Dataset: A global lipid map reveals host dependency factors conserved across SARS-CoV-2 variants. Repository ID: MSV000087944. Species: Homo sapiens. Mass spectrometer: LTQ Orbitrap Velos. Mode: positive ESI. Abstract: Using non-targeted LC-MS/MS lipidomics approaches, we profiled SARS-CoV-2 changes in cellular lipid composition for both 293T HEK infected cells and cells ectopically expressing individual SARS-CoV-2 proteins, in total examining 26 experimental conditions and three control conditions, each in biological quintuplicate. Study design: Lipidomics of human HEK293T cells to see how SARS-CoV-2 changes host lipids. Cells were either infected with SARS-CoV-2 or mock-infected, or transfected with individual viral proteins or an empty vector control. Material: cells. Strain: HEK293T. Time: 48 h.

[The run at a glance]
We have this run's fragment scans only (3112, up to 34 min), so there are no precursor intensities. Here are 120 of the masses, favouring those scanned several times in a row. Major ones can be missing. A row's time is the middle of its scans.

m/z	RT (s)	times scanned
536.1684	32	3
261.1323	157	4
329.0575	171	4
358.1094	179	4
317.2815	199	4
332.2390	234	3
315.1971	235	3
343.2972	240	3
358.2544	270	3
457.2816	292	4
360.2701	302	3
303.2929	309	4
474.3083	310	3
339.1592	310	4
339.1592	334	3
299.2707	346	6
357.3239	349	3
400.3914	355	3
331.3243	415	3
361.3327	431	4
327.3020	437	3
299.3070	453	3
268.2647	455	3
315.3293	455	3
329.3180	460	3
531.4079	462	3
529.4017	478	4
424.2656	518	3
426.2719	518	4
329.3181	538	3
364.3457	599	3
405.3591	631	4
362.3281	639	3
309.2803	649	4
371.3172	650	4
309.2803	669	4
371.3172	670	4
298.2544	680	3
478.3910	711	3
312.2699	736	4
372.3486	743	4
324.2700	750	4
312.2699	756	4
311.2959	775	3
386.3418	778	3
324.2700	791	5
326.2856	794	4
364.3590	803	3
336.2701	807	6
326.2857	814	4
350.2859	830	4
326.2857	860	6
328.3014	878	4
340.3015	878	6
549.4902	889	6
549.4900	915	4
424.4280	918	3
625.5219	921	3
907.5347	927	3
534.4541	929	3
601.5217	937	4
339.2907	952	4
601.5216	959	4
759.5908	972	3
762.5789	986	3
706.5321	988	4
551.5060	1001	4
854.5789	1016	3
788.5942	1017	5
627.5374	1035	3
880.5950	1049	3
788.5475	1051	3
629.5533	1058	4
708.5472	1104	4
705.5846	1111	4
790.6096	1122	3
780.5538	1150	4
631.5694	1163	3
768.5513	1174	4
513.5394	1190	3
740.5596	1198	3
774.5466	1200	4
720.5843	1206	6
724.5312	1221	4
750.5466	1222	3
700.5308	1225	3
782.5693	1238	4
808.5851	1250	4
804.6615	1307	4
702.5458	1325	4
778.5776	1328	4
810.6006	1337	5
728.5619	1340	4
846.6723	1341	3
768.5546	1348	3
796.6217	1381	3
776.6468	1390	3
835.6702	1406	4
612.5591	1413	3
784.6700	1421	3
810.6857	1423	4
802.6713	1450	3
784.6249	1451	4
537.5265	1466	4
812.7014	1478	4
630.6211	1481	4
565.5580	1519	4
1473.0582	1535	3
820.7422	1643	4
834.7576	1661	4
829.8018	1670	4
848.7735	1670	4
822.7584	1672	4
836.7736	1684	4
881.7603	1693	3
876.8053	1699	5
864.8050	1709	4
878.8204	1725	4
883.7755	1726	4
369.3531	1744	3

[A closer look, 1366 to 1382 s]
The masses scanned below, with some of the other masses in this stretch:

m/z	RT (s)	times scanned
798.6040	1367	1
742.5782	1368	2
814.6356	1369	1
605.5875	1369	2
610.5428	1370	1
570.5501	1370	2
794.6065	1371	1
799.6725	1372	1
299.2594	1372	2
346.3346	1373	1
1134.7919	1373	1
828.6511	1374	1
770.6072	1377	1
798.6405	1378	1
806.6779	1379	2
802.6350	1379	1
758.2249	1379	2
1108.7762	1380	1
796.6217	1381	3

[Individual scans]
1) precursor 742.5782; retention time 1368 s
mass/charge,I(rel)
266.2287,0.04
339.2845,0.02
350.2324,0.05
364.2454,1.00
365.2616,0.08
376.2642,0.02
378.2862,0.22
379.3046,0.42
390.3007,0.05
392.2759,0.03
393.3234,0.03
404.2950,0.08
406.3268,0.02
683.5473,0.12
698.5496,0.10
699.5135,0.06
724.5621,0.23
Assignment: Best ion formula, uncertain: C42H81NO7P+. This scan alone may not settle the call.

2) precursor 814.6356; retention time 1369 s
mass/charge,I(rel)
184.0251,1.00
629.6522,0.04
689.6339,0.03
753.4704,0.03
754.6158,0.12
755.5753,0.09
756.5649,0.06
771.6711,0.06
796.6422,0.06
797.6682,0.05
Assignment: Tentatively the lipid PC 38:2 (C46H88NO8P, [M+H]+).
Fragment ions: m/z 184.0251 C7H6NO5+; m/z 754.6158 C44H85NO6P+

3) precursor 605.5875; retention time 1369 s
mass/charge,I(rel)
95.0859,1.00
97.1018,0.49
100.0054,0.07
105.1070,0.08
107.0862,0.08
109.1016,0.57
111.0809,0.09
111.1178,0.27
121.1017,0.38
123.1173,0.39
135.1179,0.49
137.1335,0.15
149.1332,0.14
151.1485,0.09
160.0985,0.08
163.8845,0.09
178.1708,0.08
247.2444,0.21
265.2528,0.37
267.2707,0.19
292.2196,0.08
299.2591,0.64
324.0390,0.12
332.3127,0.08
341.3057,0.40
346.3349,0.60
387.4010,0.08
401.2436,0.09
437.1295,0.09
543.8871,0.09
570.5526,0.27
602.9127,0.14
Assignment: Reads as inorganic or metal-containing ion. This scan alone may not settle the call.

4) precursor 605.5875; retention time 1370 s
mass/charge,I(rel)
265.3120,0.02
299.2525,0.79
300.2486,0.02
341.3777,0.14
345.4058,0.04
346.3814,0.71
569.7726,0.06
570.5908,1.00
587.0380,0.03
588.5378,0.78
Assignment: Reads as inorganic or metal-containing ion. This scan alone may not settle the call.

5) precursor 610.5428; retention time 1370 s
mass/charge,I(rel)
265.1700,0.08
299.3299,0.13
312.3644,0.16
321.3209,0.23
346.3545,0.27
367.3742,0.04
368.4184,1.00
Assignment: Best ion formula, uncertain: C37H72NO5+. This scan alone may not settle the call.

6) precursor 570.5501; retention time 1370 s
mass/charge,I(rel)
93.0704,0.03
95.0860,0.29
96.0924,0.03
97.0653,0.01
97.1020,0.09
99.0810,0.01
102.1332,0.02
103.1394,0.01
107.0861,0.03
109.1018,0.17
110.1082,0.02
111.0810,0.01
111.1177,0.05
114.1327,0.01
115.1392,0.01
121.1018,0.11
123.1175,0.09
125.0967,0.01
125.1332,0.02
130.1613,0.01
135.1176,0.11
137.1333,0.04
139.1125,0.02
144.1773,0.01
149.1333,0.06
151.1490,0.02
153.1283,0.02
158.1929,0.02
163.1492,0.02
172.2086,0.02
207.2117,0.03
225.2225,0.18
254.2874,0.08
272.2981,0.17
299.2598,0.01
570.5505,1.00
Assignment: Small ions: 163.1492 C12H19+, 153.1283 C10H17O+, 151.1490 C11H19+, 149.1333 C11H17+, 139.1125 C9H15O+, 137.1333 C10H17+, 135.1176 C10H15+, 125.1332 C9H17+, 123.1175 C9H15+, 121.1018 C9H13+, 111.1177 C8H15+, 109.1018 C8H13+, 107.0861 C8H11+, 97.1020 C7H13+, 95.0860 C7H11+, 93.0704 C7H9+.

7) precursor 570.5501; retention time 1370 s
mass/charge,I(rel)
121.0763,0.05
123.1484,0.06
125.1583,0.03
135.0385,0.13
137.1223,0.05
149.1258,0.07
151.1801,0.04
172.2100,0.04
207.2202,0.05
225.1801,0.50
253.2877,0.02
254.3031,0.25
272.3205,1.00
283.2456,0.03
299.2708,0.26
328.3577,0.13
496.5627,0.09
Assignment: Best ion formula, uncertain: C35H72NO4+. This scan alone may not settle the call. Some main peaks are unassigned, so the spectrum may be mixed.

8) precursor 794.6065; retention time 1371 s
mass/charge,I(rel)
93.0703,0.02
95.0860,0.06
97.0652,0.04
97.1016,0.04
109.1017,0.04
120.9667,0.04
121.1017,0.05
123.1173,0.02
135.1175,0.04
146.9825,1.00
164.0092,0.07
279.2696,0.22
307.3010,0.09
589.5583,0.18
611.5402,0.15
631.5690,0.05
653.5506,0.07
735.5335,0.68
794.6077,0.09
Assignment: Tentatively the lipid PC O-36:2 (C44H86NO7P, [M+Na]+).
Fragment ions: m/z 95.0860 C7H11+; m/z 97.1016 C7H13+; m/z 109.1017 C8H13+; m/z 121.1017 C9H13+; m/z 135.1175 C10H15+; m/z 146.9825 C2H5NaO4P+; m/z 164.0092 C2H8NNaO4P+; m/z 279.2696 C19H35O+; m/z 307.3010 C21H39O+; m/z 611.5402 C39H72NaO3+; m/z 735.5335 C41H77NaO7P+; m/z 794.6077 C44H86NNaO7P+ precursor

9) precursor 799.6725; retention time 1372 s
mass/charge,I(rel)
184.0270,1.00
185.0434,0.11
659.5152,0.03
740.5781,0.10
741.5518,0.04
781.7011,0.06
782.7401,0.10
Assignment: Best ion formula, uncertain: C46H92N2O6P+. This scan alone may not settle the call.

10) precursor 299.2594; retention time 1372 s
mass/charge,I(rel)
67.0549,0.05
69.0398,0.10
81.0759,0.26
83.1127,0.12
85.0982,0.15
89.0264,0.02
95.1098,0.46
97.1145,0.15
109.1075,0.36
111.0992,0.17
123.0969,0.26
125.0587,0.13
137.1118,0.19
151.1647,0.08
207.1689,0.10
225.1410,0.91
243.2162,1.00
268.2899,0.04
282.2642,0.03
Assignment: Best ion formula, uncertain: C18H35O3+. This scan alone may not settle the call. Some main peaks are unassigned, so the spectrum may be mixed.

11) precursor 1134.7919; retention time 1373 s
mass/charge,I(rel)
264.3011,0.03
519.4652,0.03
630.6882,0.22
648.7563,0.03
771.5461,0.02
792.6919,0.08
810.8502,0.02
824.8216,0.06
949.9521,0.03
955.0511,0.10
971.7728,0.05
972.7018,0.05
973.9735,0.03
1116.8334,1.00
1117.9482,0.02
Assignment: Best ion formula, uncertain: C60H112NO18+. This scan alone may not settle the call. Some main peaks are unassigned, so the spectrum may be mixed.

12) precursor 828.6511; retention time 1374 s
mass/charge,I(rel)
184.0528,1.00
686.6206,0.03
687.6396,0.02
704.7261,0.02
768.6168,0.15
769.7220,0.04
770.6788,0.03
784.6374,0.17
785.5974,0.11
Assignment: Best ion formula, uncertain: C47H91NO8P+.
Fragment ions: m/z 785.5974 C44H84NO8P+•

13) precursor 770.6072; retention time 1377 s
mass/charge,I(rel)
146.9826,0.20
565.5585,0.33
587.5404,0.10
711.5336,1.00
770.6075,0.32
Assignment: C42H86NNaO7P+; most likely C42H86NO7P as [M+Na]+. No structure assigned. Class: Glycerophospholipids.
Fragment ions: m/z 146.9826 C2H5NaO4P+; m/z 565.5585 C37H73O3+; m/z 711.5336 C39H77NaO7P+; m/z 770.6075 C42H86NNaO7P+ precursor

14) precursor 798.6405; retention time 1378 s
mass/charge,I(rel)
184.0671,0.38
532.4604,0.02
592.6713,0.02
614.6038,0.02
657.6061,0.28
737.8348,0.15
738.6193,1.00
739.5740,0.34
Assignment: The ion is C46H89NO7P+. This scan alone may not settle the call.

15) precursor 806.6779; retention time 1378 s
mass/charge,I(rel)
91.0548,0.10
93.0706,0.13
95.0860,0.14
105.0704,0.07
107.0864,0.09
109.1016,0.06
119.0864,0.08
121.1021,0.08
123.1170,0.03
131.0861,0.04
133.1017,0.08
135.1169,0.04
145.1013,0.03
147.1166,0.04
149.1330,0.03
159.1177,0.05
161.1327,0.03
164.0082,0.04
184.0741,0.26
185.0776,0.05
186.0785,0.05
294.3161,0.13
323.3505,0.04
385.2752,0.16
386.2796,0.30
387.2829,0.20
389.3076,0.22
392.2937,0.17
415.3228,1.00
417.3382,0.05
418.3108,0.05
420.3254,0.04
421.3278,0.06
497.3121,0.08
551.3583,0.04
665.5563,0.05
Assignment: Small ions: 159.1177 C12H15+, 133.1017 C10H13+, 121.1021 C9H13+, 119.0864 C9H11+, 109.1016 C8H13+, 107.0864 C8H11+, 105.0704 C8H9+, 95.0860 C7H11+, 93.0706 C7H9+, 91.0548 C7H7+.

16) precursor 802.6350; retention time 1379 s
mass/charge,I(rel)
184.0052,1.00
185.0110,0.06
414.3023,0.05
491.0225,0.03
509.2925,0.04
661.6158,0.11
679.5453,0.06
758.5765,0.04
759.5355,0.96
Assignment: Best ion formula, uncertain: C45H89NO8P+. Some main peaks are unassigned, so the spectrum may be mixed.

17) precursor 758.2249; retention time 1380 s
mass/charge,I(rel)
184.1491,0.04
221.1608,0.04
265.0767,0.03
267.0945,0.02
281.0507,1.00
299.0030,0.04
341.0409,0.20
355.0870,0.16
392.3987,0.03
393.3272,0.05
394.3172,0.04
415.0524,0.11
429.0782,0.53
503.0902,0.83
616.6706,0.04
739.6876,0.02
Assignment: Reads as siloxane background ion.

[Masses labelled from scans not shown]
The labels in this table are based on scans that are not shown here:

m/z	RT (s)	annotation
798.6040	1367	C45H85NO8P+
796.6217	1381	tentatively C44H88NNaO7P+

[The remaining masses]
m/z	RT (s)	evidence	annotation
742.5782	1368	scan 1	tentatively C42H81NO7P+
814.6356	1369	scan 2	tentatively PC 38:2, C46H88NO8P [M+H]+
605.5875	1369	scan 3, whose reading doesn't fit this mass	not assigned
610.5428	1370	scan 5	tentatively C37H72NO5+
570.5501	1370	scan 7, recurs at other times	tentatively C35H72NO4+ (the spectrum may be mixed) (perhaps background, or a peak's tail)
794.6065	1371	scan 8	tentatively PC O-36:2, C44H86NO7P [M+Na]+
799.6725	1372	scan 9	tentatively C46H92N2O6P+
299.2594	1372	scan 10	tentatively C18H35O3+ (the spectrum may be mixed)
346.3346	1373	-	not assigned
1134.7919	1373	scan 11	tentatively C60H112NO18+ (the spectrum may be mixed)
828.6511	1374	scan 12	tentatively C47H91NO8P+
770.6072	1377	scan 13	probably C42H86NO7P [M+Na]+
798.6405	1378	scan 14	probably C46H89NO7P+
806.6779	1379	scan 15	not assigned
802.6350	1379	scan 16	tentatively C45H89NO8P+ (the spectrum may be mixed)
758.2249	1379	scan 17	probably a siloxane background ion
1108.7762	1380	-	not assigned